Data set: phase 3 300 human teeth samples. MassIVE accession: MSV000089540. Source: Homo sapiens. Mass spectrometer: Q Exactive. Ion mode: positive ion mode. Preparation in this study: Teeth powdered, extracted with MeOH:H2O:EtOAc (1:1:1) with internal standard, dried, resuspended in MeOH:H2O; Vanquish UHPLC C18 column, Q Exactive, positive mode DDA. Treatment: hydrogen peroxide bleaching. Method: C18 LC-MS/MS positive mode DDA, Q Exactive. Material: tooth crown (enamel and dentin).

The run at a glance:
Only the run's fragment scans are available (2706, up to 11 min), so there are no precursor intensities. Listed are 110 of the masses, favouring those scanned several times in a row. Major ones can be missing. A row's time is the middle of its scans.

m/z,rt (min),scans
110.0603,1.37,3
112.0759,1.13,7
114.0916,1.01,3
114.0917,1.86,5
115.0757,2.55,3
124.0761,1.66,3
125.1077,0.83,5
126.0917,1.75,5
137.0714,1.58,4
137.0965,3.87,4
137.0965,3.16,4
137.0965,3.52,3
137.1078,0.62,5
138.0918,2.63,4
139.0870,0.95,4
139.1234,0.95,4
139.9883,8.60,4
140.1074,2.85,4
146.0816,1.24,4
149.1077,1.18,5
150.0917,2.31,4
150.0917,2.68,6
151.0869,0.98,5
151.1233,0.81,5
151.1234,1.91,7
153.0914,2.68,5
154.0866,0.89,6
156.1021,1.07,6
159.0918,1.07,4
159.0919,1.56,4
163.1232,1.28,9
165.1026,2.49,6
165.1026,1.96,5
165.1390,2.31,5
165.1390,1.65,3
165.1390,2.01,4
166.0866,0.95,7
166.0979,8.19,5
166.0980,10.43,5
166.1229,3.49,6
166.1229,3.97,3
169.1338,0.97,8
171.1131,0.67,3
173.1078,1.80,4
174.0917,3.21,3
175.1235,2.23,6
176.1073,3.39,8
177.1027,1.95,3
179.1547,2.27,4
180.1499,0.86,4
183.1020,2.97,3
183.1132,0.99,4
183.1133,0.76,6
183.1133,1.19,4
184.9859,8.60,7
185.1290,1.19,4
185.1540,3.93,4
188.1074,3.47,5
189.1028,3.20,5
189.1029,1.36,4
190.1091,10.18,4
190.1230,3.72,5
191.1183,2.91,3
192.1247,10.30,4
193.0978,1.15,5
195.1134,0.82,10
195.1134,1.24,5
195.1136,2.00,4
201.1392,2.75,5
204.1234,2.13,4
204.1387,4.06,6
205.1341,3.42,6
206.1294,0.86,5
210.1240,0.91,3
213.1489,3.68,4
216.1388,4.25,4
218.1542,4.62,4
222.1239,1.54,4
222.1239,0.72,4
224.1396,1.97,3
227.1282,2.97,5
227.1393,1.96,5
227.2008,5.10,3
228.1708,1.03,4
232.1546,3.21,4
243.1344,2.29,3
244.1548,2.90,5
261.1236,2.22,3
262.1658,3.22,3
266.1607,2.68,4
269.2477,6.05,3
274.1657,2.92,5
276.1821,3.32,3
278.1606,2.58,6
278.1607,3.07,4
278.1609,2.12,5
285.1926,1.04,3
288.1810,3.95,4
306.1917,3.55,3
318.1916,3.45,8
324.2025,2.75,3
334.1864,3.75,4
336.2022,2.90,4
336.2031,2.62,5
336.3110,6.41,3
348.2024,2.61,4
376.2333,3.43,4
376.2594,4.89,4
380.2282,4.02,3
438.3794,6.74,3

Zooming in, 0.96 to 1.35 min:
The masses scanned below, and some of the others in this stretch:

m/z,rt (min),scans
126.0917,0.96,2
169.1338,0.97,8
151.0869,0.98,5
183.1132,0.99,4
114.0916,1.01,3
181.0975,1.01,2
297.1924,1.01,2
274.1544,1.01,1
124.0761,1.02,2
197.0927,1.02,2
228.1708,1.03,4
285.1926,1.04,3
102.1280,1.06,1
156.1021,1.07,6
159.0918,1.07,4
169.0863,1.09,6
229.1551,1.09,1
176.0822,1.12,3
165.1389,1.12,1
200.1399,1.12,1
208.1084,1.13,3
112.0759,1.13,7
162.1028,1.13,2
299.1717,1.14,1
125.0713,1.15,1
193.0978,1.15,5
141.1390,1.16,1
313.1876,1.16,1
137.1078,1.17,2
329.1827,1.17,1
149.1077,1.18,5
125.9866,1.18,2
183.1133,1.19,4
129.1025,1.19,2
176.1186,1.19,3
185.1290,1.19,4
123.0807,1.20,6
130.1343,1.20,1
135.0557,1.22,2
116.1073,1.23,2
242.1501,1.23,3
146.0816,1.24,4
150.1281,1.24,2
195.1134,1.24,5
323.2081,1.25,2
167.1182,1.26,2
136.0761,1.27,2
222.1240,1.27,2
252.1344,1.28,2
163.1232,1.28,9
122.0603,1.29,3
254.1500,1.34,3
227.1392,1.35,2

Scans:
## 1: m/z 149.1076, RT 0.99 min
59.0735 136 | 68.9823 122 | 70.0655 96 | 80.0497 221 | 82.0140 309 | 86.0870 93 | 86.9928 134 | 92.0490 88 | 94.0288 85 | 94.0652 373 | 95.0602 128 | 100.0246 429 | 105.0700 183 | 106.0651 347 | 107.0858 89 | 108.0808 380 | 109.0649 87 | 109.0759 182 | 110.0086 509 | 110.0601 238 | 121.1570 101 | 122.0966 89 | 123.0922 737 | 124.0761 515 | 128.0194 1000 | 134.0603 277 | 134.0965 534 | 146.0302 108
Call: Ion formula C9H13N2+; adduct and structure open. A better scan would help confirm this. Much of the strong signal is not assigned to this ion.

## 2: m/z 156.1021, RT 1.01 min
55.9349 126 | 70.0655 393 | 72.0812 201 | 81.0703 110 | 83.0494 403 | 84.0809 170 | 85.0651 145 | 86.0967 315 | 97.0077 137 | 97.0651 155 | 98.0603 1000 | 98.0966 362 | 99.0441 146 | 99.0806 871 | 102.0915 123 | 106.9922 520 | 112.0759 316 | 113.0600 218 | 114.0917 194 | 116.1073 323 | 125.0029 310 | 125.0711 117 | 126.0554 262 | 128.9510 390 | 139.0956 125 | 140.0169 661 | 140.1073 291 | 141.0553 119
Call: Ion C8H14NO2+, likely [M+H]+ of C8H13NO2; structure open.
Fragment ions: 70.0655 C4H8N+ (loss of C4H6O2); 72.0812 C4H10N+ (loss of C4H4O2); 81.0703 C6H9+ (loss of C2H5NO2); 83.0494 C5H7O+ (loss of C3H7NO); 84.0809 C5H10N+ (loss of C3H4O2); 85.0651 C5H9O+ (loss of C3H5NO); 86.0967 C5H12N+ (loss of C3H2O2); 97.0651 C6H9O+ (loss of C2H5NO); 98.0603 C5H8NO+ (loss of C3H6O); 98.0966 C6H12N+ (loss of C2H2O2); 99.0441 C5H7O2+ (loss of C3H7N); 99.0806 C6H11O+ (loss of C2H3NO); 102.0915 C5H12NO+ (loss of C3H2O); 112.0759 C6H10NO+ (loss of C2H4O); 113.0600 C6H9O2+ (loss of C2H5N); 114.0917 C6H12NO+ (loss of C2H2O); 126.0554 C6H8NO2+ (loss of C2H6)

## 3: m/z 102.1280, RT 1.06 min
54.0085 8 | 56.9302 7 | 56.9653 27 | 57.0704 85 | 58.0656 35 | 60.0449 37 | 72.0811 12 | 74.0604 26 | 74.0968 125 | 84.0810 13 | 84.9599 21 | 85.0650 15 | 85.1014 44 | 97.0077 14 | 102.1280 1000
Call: [M+H]+ of C6H15N, probably Triethylamine, CCN(CC)CC.
Fragment ions: 57.0704 C4H9+ (loss of C2H7N); 58.0656 C3H8N+ (loss of C3H8); 72.0811 C4H10N+ (loss of C2H6); 74.0968 C4H12N+ (loss of C2H4); 85.1014 C6H13+ (loss of NH3); 102.1280 C6H16N+ precursor
Candidates for C6H15N [M+H]+, with the chance of each: 71% Triethylamine, CCN(CC)CC; 29% not listed

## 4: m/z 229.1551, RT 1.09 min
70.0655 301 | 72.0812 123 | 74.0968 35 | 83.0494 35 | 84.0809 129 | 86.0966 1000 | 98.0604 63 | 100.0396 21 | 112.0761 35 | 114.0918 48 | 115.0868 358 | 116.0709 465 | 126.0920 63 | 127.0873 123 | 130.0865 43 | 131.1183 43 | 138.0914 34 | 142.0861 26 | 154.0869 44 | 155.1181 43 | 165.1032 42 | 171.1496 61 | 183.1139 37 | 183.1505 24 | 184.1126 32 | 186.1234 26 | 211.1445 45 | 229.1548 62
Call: Ion C11H21N2O3+, likely [M+H]+ of C11H20N2O3; structure open.
Fragment ions: 70.0655 C4H8N+ (loss of C7H13NO3); 72.0812 C4H10N+ (loss of C7H11NO3); 84.0809 C5H10N+ (loss of C6H11NO3); 86.0966 C5H12N+ (loss of C6H9NO3); 98.0604 C5H8NO+ (loss of C6H13NO2); 114.0918 C6H12NO+ (loss of C5H9NO2); 115.0868 C5H11N2O+ (loss of C6H10O2); 116.0709 C5H10NO2+ (loss of C6H11NO); 126.0920 C7H12NO+ (loss of C4H9NO2); 127.0873 C6H11N2O+ (loss of C5H10O2); 130.0865 C6H12NO2+ (loss of C5H9NO); 131.1183 C6H15N2O+ (loss of C5H6O2); 154.0869 C8H12NO2+ (loss of C3H9NO); 155.1181 C8H15N2O+ (loss of C3H6O2); 165.1032 C9H13N2O+; 171.1496 C9H19N2O+ (loss of C2H2O2); 211.1445 C11H19N2O2+ (loss of H2O); 229.1548 C11H21N2O3+ precursor
Candidates for C11H20N2O3 [M+H]+, with the chance of each: 15% Leucylproline, CC(C)CC(N)C(=O)N1CCCC1C(=O)O; 85% not listed

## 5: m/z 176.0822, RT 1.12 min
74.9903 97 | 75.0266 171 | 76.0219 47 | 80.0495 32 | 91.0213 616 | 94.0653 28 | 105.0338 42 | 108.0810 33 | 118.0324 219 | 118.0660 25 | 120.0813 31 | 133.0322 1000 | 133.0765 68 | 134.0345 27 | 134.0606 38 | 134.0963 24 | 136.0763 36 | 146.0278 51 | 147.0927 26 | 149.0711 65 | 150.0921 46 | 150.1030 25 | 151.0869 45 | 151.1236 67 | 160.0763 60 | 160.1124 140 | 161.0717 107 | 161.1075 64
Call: Ion formula probably C9H10N3O+. A better scan would help confirm this. Much of the strong signal is not assigned to this ion.

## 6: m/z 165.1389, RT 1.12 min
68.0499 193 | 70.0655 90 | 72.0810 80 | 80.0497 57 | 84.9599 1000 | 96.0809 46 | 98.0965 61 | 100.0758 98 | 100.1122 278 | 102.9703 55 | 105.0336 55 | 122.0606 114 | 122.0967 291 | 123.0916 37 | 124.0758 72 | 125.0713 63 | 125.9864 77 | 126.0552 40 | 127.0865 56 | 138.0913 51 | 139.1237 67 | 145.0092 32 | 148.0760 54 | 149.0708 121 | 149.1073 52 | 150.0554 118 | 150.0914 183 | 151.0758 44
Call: Ion formula C10H17N2+; adduct and structure open. A better scan would help confirm this. Much of the strong signal is not assigned to this ion.

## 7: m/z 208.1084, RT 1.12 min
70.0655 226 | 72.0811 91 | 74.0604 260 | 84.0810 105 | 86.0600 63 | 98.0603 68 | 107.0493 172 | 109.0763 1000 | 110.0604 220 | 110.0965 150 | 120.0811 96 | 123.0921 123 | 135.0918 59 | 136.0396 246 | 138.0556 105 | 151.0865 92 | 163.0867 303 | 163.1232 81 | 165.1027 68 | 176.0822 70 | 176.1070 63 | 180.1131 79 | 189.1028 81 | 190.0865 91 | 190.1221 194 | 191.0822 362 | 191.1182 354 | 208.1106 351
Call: Ion formula probably C10H14N3O2+.
Fragment ions: 70.0655 C4H8N+ (loss of C6H6N2O2); 72.0811 C4H10N+ (loss of C6H4N2O2); 74.0604 C3H8NO+ (loss of C7H6N2O); 84.0810 C5H10N+ (loss of C5H4N2O2); 86.0600 C4H8NO+ (loss of C6H6N2O); 98.0603 C5H8NO+ (loss of C5H6N2O); 107.0493 C7H7O+ (loss of C3H7N3O); 109.0763 C6H9N2+ (loss of C4H5NO2); 110.0604 C6H8NO+ (loss of C4H6N2O); 110.0965 C7H12N+ (loss of C3H2N2O2); 120.0811 C8H10N+ (loss of C2H4N2O2); 123.0921 C7H11N2+ (loss of C3H3NO2); 135.0918 C8H11N2+ (loss of C2H3NO2); 136.0396 C7H6NO2+ (loss of C3H8N2); 138.0556 C7H8NO2+ (loss of C3H6N2); 151.0865 C8H11N2O+ (loss of C2H3NO); 163.0867 C9H11N2O+ (loss of CH3NO); 165.1027 C9H13N2O+ (loss of HNCO); 176.0822 C9H10N3O+ (loss of CH4O); 180.1131 C9H14N3O+ (loss of CO); 191.0822 C10H11N2O2+ (loss of NH3); 208.1106 C10H14N3O2+ precursor

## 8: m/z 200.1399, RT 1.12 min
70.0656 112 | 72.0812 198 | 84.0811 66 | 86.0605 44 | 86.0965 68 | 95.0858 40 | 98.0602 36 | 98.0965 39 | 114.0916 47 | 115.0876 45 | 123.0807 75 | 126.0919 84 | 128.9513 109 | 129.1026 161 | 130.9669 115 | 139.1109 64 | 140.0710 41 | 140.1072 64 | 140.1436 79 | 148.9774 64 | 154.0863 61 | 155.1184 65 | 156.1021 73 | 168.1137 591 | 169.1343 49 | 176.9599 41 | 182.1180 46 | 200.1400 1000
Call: Ion formula probably C9H18N3O2+. This ion alone may not settle the call.
Fragment ions: 70.0656 C4H8N+ (loss of C5H10N2O2); 72.0812 C4H10N+ (loss of C5H8N2O2); 84.0811 C5H10N+ (loss of C4H8N2O2); 86.0605 C4H8NO+ (loss of C5H10N2O); 86.0965 C5H12N+ (loss of C4H6N2O2); 95.0858 C7H11+ (loss of C2H7N3O2); 98.0602 C5H8NO+ (loss of C4H10N2O); 98.0965 C6H12N+ (loss of C3H6N2O2); 114.0916 C6H12NO+ (loss of C3H6N2O); 115.0876 C5H11N2O+ (loss of C4H7NO); 123.0807 C8H11O+ (loss of CH7N3O); 126.0919 C7H12NO+ (loss of C2H6N2O); 129.1026 C6H13N2O+ (loss of C3H5NO); 140.0710 C7H10NO2+ (loss of C2H8N2); 140.1072 C8H14NO+ (loss of CH4N2O); 154.0863 C8H12NO2+ (loss of CH6N2); 155.1184 C8H15N2O+ (loss of CH3NO); 156.1021 C8H14NO2+ (loss of CH4N2); 168.1137 C8H14N3O+ (loss of CH4O); 200.1400 C9H18N3O2+ precursor

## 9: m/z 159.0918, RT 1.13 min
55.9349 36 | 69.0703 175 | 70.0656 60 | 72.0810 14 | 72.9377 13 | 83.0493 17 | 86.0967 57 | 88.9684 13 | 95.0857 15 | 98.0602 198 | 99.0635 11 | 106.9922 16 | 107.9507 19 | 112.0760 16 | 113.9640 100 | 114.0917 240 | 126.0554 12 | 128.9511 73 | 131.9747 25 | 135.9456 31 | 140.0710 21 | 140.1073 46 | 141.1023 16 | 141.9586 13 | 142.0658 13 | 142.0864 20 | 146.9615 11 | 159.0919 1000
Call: Ion formula probably C10H11N2+. A better scan would help confirm this.

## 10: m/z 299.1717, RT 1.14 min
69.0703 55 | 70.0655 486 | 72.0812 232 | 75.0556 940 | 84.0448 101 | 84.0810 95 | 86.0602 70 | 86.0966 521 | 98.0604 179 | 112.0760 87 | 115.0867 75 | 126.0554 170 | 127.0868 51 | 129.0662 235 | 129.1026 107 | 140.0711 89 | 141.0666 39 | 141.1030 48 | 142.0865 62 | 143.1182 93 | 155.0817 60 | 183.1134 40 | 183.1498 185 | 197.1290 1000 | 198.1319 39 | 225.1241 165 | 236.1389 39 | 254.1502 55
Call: Ion C13H23N4O4+, likely [M+H]+ of C13H22N4O4; structure open.
Fragment ions: 69.0703 C5H9+; 70.0655 C4H8N+; 72.0812 C4H10N+; 75.0556 C2H7N2O+; 84.0448 C4H6NO+; 84.0810 C5H10N+; 86.0602 C4H8NO+; 86.0966 C5H12N+; 98.0604 C5H8NO+; 112.0760 C6H10NO+ (loss of C7H13N3O3); 115.0867 C5H11N2O+ (loss of C8H12N2O3); 126.0554 C6H8NO2+ (loss of C7H15N3O2); 127.0868 C6H11N2O+ (loss of C7H12N2O3); 129.0662 C5H9N2O2+ (loss of C8H14N2O2); 129.1026 C6H13N2O+ (loss of C7H10N2O3); 140.0711 C7H10NO2+ (loss of C6H13N3O2); 141.1030 C7H13N2O+ (loss of C6H10N2O3); 142.0865 C7H12NO2+ (loss of C6H11N3O2); 143.1182 C7H15N2O+ (loss of C6H8N2O3); 155.0817 C7H11N2O2+ (loss of C6H12N2O2); 183.1134 C9H15N2O2+ (loss of C4H8N2O2); 183.1498 C10H19N2O+ (loss of C3H4N2O3); 197.1290 C10H17N2O2+ (loss of C3H6N2O2); 225.1241 C11H17N2O3+ (loss of C2H6N2O); 254.1502 C12H20N3O3+ (loss of CH3NO)

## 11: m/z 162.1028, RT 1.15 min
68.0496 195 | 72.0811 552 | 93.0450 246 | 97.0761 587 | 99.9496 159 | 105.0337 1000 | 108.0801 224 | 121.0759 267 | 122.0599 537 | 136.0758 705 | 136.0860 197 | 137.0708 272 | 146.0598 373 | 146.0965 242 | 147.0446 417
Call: Ion formula probably C9H12N3+. A better scan would help confirm this. Much of the strong signal is not assigned to this ion.

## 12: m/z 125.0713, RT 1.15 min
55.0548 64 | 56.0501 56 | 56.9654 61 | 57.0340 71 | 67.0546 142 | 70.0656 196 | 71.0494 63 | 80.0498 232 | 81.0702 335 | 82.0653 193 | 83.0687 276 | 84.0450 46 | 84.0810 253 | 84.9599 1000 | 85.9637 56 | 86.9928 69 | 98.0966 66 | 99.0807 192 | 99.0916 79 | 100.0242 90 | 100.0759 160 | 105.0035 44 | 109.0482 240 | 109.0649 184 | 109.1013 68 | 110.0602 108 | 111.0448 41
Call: Ion formula C6H9N2O+; adduct and structure open. A better scan would help confirm this. Much of the strong signal is not assigned to this ion.

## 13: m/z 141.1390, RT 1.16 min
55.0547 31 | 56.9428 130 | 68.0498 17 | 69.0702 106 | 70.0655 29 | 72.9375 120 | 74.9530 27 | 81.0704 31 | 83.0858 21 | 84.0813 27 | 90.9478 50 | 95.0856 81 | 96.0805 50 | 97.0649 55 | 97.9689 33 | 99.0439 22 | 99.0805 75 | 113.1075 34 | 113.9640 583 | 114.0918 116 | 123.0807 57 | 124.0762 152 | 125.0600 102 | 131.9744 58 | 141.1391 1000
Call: By mass alone: 113.1075 C6H13N2+, 96.0805 C6H10N+, 95.0856 C7H11+, 81.0704 C6H9+, 70.0655 C4H8N+, 69.0702 C5H9+, 55.0547 C4H7+.

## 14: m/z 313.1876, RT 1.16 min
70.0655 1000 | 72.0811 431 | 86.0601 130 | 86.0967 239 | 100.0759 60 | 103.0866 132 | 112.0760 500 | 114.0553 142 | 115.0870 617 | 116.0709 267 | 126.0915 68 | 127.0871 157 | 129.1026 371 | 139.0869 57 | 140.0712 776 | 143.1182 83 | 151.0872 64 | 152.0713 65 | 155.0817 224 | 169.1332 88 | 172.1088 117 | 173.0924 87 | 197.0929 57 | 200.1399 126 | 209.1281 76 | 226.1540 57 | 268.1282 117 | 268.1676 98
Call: Ion formula probably C14H25N4O4+. This ion alone may not settle the call.
Fragment ions: 70.0655 C4H8N+; 72.0811 C4H10N+; 86.0601 C4H8NO+; 86.0967 C5H12N+; 100.0759 C5H10NO+; 103.0866 C4H11N2O+; 112.0760 C6H10NO+; 114.0553 C5H8NO2+ (loss of C9H17N3O2); 115.0870 C5H11N2O+ (loss of C9H14N2O3); 116.0709 C5H10NO2+ (loss of C9H15N3O2); 126.0915 C7H12NO+ (loss of C7H13N3O3); 127.0871 C6H11N2O+ (loss of C8H14N2O3); 129.1026 C6H13N2O+ (loss of C8H12N2O3); 139.0869 C7H11N2O+ (loss of C7H14N2O3); 140.0712 C7H10NO2+ (loss of C7H15N3O2); 143.1182 C7H15N2O+ (loss of C7H10N2O3); 151.0872 C8H11N2O+ (loss of C6H14N2O3); 152.0713 C8H10NO2+ (loss of C6H15N3O2); 155.0817 C7H11N2O2+ (loss of C7H14N2O2); 169.1332 C9H17N2O+ (loss of C5H8N2O3); 172.1088 C7H14N3O2+ (loss of C7H11NO2); 173.0924 C7H13N2O3+ (loss of C7H12N2O); 197.0929 C9H13N2O3+ (loss of C5H12N2O); 200.1399 C9H18N3O2+ (loss of C5H7NO2); 209.1281 C11H17N2O2+ (loss of C3H8N2O2)

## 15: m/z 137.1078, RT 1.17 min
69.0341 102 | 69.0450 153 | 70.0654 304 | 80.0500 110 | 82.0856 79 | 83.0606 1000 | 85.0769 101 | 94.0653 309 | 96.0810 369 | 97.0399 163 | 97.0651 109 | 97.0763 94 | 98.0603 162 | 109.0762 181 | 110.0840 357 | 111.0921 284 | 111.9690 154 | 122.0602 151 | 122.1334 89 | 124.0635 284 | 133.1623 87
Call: Ion formula probably C8H13N2+.
Fragment ions: 69.0450 C3H5N2+ (loss of C5H8); 70.0654 C4H8N+ (loss of C4H5N); 80.0500 C5H6N+ (loss of C3H7N); 83.0606 C4H7N2+ (loss of C4H6); 85.0769 C4H9N2+ (loss of C4H4); 94.0653 C6H8N+ (loss of C2H5N); 96.0810 C6H10N+ (loss of C2H3N); 97.0763 C5H9N2+ (loss of C3H4); 109.0762 C6H9N2+ (loss of C2H4); 111.0921 C6H11N2+ (loss of C2H2)

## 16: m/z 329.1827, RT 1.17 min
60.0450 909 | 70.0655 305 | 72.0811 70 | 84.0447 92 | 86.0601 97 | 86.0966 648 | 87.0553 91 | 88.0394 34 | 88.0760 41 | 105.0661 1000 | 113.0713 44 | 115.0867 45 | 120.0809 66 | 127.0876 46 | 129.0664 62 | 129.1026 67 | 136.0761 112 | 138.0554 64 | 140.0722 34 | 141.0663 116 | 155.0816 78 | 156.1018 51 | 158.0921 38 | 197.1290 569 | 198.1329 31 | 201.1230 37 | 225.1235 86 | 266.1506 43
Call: Ion C14H25N4O5+, likely [M+H]+ of C14H24N4O5; structure open.
Fragment ions: 60.0450 C2H6NO+; 70.0655 C4H8N+; 72.0811 C4H10N+; 84.0447 C4H6NO+; 86.0601 C4H8NO+; 86.0966 C5H12N+; 87.0553 C3H7N2O+; 88.0760 C4H10NO+; 105.0661 C3H9N2O2+; 113.0713 C5H9N2O+; 115.0867 C5H11N2O+; 120.0809 C8H10N+; 127.0876 C6H11N2O+; 129.0664 C5H9N2O2+; 129.1026 C6H13N2O+; 136.0761 C8H10NO+ (loss of C6H15N3O4); 138.0554 C7H8NO2+ (loss of C7H17N3O3); 141.0663 C6H9N2O2+ (loss of C8H16N2O3); 155.0816 C7H11N2O2+ (loss of C7H14N2O3); 156.1018 C8H14NO2+ (loss of C6H11N3O3); 197.1290 C10H17N2O2+ (loss of C4H8N2O3); 225.1235 C11H17N2O3+ (loss of C3H8N2O2); 266.1506 C13H20N3O3+ (loss of CH5NO2)
Candidates for C14H24N4O5 [M+H]+, with the chance of each: 10% CC(C)CC(NC(=O)C1CCC(=O)N1)C(=O)NC(CO)C(N)=O (in silico); 90% not listed

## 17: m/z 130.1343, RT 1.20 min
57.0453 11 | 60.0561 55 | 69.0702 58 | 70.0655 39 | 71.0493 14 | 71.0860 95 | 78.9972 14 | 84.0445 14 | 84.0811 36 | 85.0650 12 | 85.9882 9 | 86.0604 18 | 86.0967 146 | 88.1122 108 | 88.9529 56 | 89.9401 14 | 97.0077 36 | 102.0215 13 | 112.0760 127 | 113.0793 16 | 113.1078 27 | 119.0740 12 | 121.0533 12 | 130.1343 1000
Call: Ion C6H16N3+, likely [M+H]+ of C6H15N3; structure open.
Fragment ions: 57.0453 C2H5N2+ (loss of C4H11N); 69.0702 C5H9+ (loss of CH7N3); 70.0655 C4H8N+ (loss of C2H8N2); 71.0860 C5H11+ (loss of CH5N3); 84.0811 C5H10N+ (loss of CH6N2); 86.0967 C5H12N+ (loss of CH4N2); 88.1122 C5H14N+ (loss of CH2N2); 113.1078 C6H13N2+ (loss of NH3); 130.1343 C6H16N3+ precursor

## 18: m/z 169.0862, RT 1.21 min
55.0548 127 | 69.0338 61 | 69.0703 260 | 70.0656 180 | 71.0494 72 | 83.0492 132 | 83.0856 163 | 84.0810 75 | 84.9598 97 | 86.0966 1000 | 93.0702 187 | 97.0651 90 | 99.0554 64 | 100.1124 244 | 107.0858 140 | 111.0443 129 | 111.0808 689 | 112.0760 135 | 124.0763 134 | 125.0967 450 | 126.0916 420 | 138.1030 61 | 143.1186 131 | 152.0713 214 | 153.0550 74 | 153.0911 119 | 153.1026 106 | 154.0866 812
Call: Losses from the precursor: CO2 to 125.0967, C3H2O3 to 83.0856. By mass alone: 153.0550 C8H9O3+, 125.0967 C8H13O+, 124.0763 C7H10NO+, 112.0760 C6H10NO+, 111.0808 C7H11O+, 111.0443 C6H7O2+, 107.0858 C8H11+, 99.0554 C4H7N2O+, 97.0651 C6H9O+, 93.0702 C7H9+, 83.0856 C6H11+, 83.0492 C5H7O+, 71.0494 C4H7O+, 69.0703 C5H9+, 69.0338 C4H5O+, 55.0548 C4H7+.

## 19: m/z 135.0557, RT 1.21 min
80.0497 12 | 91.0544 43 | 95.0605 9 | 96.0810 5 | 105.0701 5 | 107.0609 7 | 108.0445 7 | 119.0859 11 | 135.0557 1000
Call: Ion formula C7H7N2O+; adduct and structure open.

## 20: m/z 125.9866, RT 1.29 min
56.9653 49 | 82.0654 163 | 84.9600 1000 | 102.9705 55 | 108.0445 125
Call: Likely calcium adduct ion: CaC3H4NO2+.

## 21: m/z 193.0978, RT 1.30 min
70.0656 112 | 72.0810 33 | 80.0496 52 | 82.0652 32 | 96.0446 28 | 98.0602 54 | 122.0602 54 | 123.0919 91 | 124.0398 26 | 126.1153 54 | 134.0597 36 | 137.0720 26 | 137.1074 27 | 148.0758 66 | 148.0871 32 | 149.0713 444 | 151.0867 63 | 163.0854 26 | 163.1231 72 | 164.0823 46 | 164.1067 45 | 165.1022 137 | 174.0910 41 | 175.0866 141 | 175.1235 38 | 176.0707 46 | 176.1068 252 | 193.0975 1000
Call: Ion formula probably C10H13N2O2+. A better scan would help confirm this.
Fragment ions: 70.0656 C4H8N+ (loss of C6H5NO2); 72.0810 C4H10N+ (loss of C6H3NO2); 80.0496 C5H6N+ (loss of C5H7NO2); 82.0652 C5H8N+ (loss of C5H5NO2); 96.0446 C5H6NO+ (loss of C5H7NO); 98.0602 C5H8NO+ (loss of C5H5NO); 122.0602 C7H8NO+ (loss of C3H5NO); 123.0919 C7H11N2+ (loss of C3H2O2); 124.0398 C6H6NO2+ (loss of C4H7N); 134.0597 C8H8NO+ (loss of C2H5NO); 137.0720 C7H9N2O+ (loss of C3H4O); 137.1074 C8H13N2+ (loss of C2O2); 148.0758 C9H10NO+ (loss of CH3NO); 149.0713 C8H9N2O+ (loss of C2H4O); 151.0867 C8H11N2O+ (loss of C2H2O); 165.1022 C9H13N2O+ (loss of CO); 175.0866 C10H11N2O+ (loss of H2O); 176.0707 C10H10NO2+ (loss of NH3); 193.0975 C10H13N2O2+ precursor
Candidates, with the chance of each: 9% O=C1C2CCCN2C(=O)C2=CCCN12 as [M+H]+ (in silico); 3% Pelopurin A, O=C1C2CCCN2C(=O)C2(O)CCCN12 as [M+H-H2O]+; 88% not listed

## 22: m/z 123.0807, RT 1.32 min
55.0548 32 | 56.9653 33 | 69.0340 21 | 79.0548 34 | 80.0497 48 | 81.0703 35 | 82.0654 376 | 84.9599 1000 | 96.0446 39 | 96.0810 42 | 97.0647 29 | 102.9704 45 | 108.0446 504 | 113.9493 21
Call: Ion formula probably C8H11O+. A better scan would help confirm this. Much of the strong signal is not assigned to this ion.

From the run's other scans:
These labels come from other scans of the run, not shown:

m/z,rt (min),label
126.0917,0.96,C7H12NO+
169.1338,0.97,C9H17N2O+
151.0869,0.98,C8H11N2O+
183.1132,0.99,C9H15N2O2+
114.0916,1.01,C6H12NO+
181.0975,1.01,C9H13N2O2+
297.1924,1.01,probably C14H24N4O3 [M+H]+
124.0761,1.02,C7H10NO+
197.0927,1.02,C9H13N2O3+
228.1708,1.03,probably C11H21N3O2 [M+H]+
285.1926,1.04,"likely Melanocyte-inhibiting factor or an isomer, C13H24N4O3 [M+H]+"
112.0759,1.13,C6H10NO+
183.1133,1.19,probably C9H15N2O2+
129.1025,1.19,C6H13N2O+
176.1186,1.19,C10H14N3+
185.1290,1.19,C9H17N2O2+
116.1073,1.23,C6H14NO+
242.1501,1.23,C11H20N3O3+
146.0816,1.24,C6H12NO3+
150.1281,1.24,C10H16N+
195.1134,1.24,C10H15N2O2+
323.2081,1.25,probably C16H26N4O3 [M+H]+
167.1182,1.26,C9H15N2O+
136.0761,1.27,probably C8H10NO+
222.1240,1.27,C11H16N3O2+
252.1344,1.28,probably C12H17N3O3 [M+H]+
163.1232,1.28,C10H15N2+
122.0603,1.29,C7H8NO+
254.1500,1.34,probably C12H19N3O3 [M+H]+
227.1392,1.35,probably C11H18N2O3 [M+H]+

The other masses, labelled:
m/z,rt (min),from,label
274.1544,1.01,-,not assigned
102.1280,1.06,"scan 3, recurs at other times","likely Triethylamine, C6H15N [M+H]+, usually a lab contaminant (perhaps background, or a peak's tail)"
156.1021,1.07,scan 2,probably C8H13NO2 [M+H]+
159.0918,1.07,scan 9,tentatively C10H11N2+
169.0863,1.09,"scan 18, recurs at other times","not assigned (perhaps background, or a peak's tail)"
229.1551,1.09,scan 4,probably C11H20N2O3 [M+H]+
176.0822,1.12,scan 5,tentatively C9H10N3O+ (the spectrum may be mixed)
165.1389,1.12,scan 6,probably C10H17N2+ (the spectrum may be mixed)
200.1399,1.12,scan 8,tentatively C9H18N3O2+
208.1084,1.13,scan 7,tentatively C10H14N3O2+
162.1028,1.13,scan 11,tentatively C9H12N3+ (the spectrum may be mixed)
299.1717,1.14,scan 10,probably C13H22N4O4 [M+H]+
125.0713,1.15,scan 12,probably C6H9N2O+ (the spectrum may be mixed)
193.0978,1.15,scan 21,tentatively C10H13N2O2+
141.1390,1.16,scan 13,not assigned
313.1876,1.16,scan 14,tentatively C14H25N4O4+
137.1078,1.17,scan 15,tentatively C8H13N2+
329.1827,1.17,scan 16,probably C14H24N4O5 [M+H]+
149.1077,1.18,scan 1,probably C9H13N2+ (the spectrum may be mixed)
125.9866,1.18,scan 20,probably a calcium adduct ion
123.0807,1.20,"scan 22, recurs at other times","tentatively C8H11O+ (the spectrum may be mixed) (perhaps background, or a peak's tail)"
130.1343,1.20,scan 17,probably C6H15N3 [M+H]+
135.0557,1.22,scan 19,probably C7H7N2O+